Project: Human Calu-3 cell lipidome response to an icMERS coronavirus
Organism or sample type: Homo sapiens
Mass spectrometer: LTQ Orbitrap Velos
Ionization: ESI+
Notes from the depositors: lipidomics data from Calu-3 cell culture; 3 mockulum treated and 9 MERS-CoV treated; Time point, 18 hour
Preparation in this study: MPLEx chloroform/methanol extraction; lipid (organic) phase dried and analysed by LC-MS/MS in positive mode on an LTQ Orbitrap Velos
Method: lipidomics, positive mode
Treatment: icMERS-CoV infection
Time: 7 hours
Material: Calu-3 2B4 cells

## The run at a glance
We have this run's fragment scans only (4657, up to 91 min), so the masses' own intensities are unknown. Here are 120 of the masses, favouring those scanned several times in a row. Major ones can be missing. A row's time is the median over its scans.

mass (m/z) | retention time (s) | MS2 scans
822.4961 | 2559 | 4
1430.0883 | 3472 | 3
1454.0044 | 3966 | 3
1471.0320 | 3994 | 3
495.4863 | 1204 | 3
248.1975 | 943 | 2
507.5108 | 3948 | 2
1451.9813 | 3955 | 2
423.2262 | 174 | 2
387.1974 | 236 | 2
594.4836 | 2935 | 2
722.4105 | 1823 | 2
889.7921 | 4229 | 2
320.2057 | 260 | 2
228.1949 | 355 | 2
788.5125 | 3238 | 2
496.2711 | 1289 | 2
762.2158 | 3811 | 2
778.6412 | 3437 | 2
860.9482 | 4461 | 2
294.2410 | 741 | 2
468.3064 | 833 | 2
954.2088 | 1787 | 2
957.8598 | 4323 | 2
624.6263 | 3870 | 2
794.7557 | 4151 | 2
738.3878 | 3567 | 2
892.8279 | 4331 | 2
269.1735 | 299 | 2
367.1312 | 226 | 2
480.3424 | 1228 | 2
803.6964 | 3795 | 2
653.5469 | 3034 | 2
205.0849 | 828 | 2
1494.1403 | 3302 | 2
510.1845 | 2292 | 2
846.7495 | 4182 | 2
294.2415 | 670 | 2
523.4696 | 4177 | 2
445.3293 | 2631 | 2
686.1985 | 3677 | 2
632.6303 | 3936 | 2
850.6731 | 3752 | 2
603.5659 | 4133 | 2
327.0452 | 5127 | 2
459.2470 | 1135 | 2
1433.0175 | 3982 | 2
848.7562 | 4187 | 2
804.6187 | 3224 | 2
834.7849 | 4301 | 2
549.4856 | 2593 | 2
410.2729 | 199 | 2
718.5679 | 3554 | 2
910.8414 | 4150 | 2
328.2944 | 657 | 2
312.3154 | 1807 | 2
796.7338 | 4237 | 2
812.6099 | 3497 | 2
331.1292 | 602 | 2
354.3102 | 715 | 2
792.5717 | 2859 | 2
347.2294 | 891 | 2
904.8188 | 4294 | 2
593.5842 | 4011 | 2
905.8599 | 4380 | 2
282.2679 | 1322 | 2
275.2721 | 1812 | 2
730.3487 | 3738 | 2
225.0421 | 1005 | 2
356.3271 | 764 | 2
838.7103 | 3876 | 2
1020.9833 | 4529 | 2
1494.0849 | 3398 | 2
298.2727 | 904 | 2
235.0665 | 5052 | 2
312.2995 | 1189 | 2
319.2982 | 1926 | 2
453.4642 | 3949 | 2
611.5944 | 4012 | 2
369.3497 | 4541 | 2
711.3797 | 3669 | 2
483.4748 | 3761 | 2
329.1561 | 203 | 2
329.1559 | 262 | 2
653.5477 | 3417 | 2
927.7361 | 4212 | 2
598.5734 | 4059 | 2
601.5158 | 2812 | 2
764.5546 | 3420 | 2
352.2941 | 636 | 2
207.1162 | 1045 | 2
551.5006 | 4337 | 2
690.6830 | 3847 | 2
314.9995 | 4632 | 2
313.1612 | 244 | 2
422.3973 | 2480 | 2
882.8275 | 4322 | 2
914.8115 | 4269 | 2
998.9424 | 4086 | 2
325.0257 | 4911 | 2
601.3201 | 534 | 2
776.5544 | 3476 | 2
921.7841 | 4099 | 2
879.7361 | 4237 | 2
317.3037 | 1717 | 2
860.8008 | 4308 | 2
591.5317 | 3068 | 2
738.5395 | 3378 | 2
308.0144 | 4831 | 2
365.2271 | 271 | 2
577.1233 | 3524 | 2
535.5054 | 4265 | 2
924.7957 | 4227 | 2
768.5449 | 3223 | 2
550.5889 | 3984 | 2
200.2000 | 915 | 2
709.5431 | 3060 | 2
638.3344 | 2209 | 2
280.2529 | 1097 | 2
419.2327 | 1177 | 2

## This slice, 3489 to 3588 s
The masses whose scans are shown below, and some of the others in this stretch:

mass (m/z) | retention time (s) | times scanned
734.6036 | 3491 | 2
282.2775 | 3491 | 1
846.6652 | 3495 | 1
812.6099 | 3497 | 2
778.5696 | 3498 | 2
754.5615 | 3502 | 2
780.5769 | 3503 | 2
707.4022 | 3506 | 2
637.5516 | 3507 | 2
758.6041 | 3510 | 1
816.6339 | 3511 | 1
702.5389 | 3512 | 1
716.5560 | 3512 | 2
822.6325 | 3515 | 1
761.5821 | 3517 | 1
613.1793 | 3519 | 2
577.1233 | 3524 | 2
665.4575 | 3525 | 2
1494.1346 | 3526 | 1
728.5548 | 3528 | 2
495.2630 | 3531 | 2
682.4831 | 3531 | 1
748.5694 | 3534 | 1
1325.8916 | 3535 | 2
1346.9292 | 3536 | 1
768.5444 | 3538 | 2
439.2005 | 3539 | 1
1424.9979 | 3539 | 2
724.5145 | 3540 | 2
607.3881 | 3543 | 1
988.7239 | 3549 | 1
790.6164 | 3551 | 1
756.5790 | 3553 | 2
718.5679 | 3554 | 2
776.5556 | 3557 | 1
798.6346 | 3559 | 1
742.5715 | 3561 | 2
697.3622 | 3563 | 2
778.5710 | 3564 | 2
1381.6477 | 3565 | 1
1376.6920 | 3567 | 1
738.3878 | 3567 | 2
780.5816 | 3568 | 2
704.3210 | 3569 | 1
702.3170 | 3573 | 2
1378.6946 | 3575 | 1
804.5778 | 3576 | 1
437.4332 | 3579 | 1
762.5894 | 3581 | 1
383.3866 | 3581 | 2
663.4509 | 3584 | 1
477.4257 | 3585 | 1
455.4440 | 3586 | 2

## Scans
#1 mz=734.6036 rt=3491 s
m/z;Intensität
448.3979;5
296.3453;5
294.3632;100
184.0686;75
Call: Best ion formula, uncertain: C41H85NO7P+. Some main peaks are unassigned, so the spectrum may be mixed.

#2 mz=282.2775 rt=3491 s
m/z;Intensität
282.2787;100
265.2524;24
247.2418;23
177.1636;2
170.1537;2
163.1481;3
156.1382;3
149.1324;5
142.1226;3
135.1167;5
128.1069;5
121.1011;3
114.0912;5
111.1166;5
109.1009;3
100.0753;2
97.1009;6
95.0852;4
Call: A weak lead: FA 18:1 amide, C18H35NO, [M+H]+. Estimated probability 0.61.
Annotated peaks: 282.2787 C18H36NO+ (precursor); 265.2524 C18H33O+ loss of NH3; 247.2418 C18H31+ loss of H2O + NH3; 170.1537 C10H20NO+ loss of C8H16; 156.1382 C9H18NO+ loss of C9H18; 149.1324 C11H17+; 142.1226 C8H16NO+ loss of C10H20; 135.1167 C10H15+; 128.1069 C7H14NO+ loss of C11H22; 121.1011 C9H13+; 114.0912 C6H12NO+ loss of C12H24; 111.1166 C8H15+ loss of C10H21NO; 109.1009 C8H13+ loss of C10H23NO; 100.0753 C5H10NO+ loss of C13H26; 97.1009 C7H13+ loss of C11H23NO; 95.0852 C7H11+ loss of C11H25NO

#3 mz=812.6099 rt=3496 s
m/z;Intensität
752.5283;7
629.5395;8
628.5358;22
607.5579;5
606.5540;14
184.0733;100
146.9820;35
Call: A weak lead: PC 38:3, C46H86NO8P, [M+H]+. A better scan would help confirm this. Estimated probability 0.54.
Annotated peaks: 184.0733 C5H15NO4P+

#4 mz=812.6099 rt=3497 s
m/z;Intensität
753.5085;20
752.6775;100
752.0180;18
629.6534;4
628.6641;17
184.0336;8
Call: Best ion formula, uncertain: C46H87NO8P+. A better scan would help confirm this. Some main peaks are unassigned, so the spectrum may be mixed.

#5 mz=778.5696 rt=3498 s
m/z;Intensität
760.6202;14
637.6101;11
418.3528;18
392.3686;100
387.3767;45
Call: Best ion formula, uncertain: C45H81NO7P+.

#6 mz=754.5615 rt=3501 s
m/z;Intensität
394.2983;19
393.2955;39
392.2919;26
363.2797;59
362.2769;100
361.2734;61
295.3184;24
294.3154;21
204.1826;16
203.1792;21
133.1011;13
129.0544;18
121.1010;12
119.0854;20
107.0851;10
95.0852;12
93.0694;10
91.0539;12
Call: Low-mass fragments fit 133.1011 C10H13+, 129.0544 C6H9O3+, 121.1010 C9H13+, 119.0854 C9H11+, 107.0851 C8H11+, 95.0852 C7H11+, 93.0694 C7H9+, 91.0539 C7H7+.

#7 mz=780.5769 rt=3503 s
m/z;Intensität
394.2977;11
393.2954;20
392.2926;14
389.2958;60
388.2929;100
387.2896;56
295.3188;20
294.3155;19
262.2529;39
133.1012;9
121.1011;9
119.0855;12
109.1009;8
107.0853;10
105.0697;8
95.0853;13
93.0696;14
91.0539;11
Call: Best ion formula, uncertain: C45H81NO7P+. The selected precursor is its M+2 isotope peak. Estimated probability 0.81.

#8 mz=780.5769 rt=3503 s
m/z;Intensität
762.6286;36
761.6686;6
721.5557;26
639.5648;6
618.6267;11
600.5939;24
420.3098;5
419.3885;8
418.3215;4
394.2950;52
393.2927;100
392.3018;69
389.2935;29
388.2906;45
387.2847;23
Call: Best ion formula, uncertain: C45H81NO7P+. The selected precursor is its M+2 isotope peak.

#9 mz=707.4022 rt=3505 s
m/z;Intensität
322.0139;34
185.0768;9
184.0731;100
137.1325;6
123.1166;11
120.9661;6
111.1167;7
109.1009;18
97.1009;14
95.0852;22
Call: Low-mass fragments fit 137.1325 C10H17+, 123.1166 C9H15+, 111.1167 C8H15+, 109.1009 C8H13+, 97.1009 C7H13+, 95.0852 C7H11+.

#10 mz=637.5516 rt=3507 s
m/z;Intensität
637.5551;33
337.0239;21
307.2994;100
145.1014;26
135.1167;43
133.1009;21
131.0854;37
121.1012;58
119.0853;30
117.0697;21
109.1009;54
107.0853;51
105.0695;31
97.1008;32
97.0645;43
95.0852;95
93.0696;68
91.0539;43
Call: Best ion formula, uncertain: C43H73O3+.
Annotated peaks: 637.5551 C43H73O3+ (precursor); 307.2994 C21H39O+; 145.1014 C11H13+; 135.1167 C10H15+; 133.1009 C10H13+; 131.0854 C10H11+; 121.1012 C9H13+; 119.0853 C9H11+; 117.0697 C9H9+; 109.1009 C8H13+; 107.0853 C8H11+; 105.0695 C8H9+; 97.1008 C7H13+; 97.0645 C6H9O+; 95.0852 C7H11+; 93.0696 C7H9+; 91.0539 C7H7+

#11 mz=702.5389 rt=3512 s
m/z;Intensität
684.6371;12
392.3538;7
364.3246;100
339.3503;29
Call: Best ion formula, uncertain: C39H77NO7P+. Estimated probability 0.82. Likely class: Glycerophospholipids. A better scan would help confirm this.

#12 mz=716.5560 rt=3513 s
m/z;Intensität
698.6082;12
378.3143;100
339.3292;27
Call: Ion C40H79NO7P+, likely [M+H]+ of C40H78NO7P; structure open. A better scan would help confirm this. Estimated probability 0.93.

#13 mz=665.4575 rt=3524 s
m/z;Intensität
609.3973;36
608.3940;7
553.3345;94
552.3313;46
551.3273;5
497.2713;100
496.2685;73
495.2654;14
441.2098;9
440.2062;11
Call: Best ion formula, uncertain: C42H64O4P+. The selected precursor is its M+2 isotope peak.

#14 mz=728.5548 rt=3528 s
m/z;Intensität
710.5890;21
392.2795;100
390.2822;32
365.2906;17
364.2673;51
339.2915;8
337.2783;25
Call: Best ion formula, uncertain: C41H79NO7P+. A better scan would help confirm this.

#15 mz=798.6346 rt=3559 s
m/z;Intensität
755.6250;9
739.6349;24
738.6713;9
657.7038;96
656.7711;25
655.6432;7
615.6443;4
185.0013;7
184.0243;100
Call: Best ion formula, uncertain: C46H89NO7P+. A better scan would help confirm this.

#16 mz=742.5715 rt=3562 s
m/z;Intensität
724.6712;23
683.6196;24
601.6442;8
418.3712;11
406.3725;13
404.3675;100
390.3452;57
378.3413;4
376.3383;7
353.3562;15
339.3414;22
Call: Best ion formula, uncertain: C42H81NO7P+. A better scan would help confirm this. Some main peaks are unassigned, so the spectrum may be mixed.

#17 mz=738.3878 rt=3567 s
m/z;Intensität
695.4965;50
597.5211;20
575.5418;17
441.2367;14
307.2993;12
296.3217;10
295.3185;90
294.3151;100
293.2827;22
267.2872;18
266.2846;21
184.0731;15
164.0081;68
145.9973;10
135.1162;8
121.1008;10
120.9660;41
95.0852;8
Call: Low-mass fragments fit 135.1162 C10H15+, 121.1008 C9H13+, 95.0852 C7H11+.

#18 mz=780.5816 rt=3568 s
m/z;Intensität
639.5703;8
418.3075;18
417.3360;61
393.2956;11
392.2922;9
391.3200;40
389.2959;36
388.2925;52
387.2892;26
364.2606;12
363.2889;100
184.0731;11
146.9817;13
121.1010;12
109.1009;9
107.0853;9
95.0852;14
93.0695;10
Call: Low-mass fragments fit 121.1010 C9H13+, 109.1009 C8H13+, 107.0853 C8H11+, 95.0852 C7H11+, 93.0695 C7H9+.

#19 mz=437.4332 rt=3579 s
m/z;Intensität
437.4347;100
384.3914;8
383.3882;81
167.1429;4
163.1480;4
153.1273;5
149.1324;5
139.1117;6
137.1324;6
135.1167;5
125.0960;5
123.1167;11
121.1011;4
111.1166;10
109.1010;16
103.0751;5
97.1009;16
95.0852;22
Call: Best ion formula, uncertain: C29H57O2+. This ion alone may not settle the call. Estimated probability 0.57.
Annotated peaks: 437.4347 C29H57O2+ (precursor); 383.3882 C25H51O2+ loss of C4H6; 167.1429 C11H19O+; 163.1480 C12H19+; 153.1273 C10H17O+; 149.1324 C11H17+; 139.1117 C9H15O+; 137.1324 C10H17+; 135.1167 C10H15+; 125.0960 C8H13O+; 123.1167 C9H15+; 121.1011 C9H13+; 111.1166 C8H15+; 109.1010 C8H13+; 103.0751 C5H11O2+; 97.1009 C7H13+; 95.0852 C7H11+

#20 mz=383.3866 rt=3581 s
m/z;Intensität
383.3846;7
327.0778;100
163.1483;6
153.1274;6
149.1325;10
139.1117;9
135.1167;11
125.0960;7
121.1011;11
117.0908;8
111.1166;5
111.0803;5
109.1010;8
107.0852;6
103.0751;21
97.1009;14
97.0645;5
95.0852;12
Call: Ion C25H51O2+, likely [M+H]+ of C25H50O2; structure open. Some main peaks are unassigned, so the spectrum may be mixed.

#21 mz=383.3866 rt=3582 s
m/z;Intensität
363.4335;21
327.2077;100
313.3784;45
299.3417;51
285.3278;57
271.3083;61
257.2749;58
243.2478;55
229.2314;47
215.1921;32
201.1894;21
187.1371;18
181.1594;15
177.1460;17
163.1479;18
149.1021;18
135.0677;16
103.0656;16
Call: Best ion formula, uncertain: C25H51O2+. A better scan would help confirm this. Some main peaks are unassigned, so the spectrum may be mixed.

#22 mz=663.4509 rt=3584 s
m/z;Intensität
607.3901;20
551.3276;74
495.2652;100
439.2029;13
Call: Likely Tris(2,4-di-tert-butylphenyl)phosphate, CC(C)(C)c1ccc(OP(=O)(Oc2ccc(C(C)(C)C)cc2C(C)(C)C)Oc2ccc(C(C)(C)C)cc2C(C)(C)C)c(C(C)(C)C)c1 or a close isomer (C42H63O4P, [M+H]+). Estimated probability 0.75.
Candidates for C42H63O4P [M+H]+, with the chance of each: 0.40 Tris(2,4-di-tert-butylphenyl)phosphate, CC(C)(C)c1ccc(OP(=O)(Oc2ccc(C(C)(C)C)cc2C(C)(C)C)Oc2ccc(C(C)(C)C)cc2C(C)(C)C)c(C(C)(C)C)c1; 0.04 tris(3,5-ditert-butylphenyl) phosphate, CC(C)(C)c1cc(OP(=O)(Oc2cc(C(C)(C)C)cc(C(C)(C)C)c2)Oc2cc(C(C)(C)C)cc(C(C)(C)C)c2)cc(C(C)(C)C)c1; 0.56 something else
Annotated peaks: 607.3901 C38H56O4P+ loss of C4H8; 551.3276 C34H48O4P+ loss of C8H16; 495.2652 C30H40O4P+ loss of C12H24; 439.2029 C26H32O4P+

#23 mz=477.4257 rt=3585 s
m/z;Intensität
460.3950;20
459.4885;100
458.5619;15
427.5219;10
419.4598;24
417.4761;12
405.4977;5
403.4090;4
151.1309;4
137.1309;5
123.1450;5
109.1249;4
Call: Best ion formula, uncertain: C29H58NaO3+. This ion alone may not settle the call.

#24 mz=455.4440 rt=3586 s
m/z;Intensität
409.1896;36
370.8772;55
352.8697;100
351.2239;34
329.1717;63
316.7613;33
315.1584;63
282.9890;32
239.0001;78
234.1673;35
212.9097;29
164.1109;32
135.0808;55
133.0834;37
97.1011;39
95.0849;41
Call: Best ion formula, uncertain: C29H59O3+. A better scan would help confirm this.

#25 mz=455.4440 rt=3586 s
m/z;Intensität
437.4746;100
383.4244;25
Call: Best ion formula, uncertain: C29H59O3+. A better scan would help confirm this. Some main peaks are unassigned, so the spectrum may be mixed.

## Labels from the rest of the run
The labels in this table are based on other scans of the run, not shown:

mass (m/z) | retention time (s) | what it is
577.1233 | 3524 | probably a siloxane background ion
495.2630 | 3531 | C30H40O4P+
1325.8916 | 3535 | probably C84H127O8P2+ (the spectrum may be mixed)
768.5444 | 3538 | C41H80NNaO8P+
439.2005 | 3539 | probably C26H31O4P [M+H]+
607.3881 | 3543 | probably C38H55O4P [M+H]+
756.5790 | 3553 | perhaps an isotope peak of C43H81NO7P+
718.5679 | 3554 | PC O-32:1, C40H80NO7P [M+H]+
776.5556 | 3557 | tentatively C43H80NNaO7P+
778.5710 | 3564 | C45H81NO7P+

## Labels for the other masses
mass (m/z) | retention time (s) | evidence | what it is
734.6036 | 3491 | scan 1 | tentatively C41H85NO7P+ (the spectrum may be mixed)
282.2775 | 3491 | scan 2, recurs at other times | tentatively FA 18:1 amide, C18H35NO [M+H]+, usually a lab contaminant (perhaps background, or a peak's tail)
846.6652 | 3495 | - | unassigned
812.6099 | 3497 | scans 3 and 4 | tentatively PC 38:3, C46H86NO8P [M+H]+
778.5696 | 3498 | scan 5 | tentatively C45H81NO7P+
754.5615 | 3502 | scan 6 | unassigned
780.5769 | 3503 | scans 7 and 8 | perhaps an isotope peak of C45H81NO7P+
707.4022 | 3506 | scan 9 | unassigned
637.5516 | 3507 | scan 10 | tentatively C43H73O3+
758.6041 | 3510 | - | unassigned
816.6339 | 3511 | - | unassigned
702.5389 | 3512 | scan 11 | tentatively C39H77NO7P+
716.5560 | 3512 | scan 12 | probably C40H78NO7P [M+H]+
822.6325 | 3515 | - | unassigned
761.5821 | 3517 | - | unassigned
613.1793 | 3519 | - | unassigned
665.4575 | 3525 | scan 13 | perhaps an isotope peak of C42H64O4P+
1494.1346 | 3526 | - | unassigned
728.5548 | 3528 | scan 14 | tentatively C41H79NO7P+
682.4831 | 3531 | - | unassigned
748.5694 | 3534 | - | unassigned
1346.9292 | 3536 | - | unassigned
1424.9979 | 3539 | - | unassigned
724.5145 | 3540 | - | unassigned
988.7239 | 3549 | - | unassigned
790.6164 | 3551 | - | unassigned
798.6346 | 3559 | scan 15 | tentatively C46H89NO7P+
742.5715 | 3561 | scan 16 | tentatively C42H81NO7P+ (the spectrum may be mixed)
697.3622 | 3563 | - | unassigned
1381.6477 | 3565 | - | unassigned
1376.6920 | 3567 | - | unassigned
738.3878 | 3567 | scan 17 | unassigned
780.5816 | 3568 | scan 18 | unassigned
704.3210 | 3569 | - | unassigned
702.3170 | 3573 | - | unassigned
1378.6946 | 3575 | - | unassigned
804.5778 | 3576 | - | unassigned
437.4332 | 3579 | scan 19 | tentatively C29H57O2+
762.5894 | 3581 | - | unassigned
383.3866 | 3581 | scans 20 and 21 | probably C25H50O2 [M+H]+ (the spectrum may be mixed)
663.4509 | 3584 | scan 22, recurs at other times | likely Tris(2,4-di-tert-butylphenyl)phosphate or an isomer, C42H63O4P [M+H]+, usually a lab contaminant (perhaps background, or a peak's tail)
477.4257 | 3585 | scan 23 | tentatively C29H58NaO3+
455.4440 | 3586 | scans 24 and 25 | tentatively C29H59O3+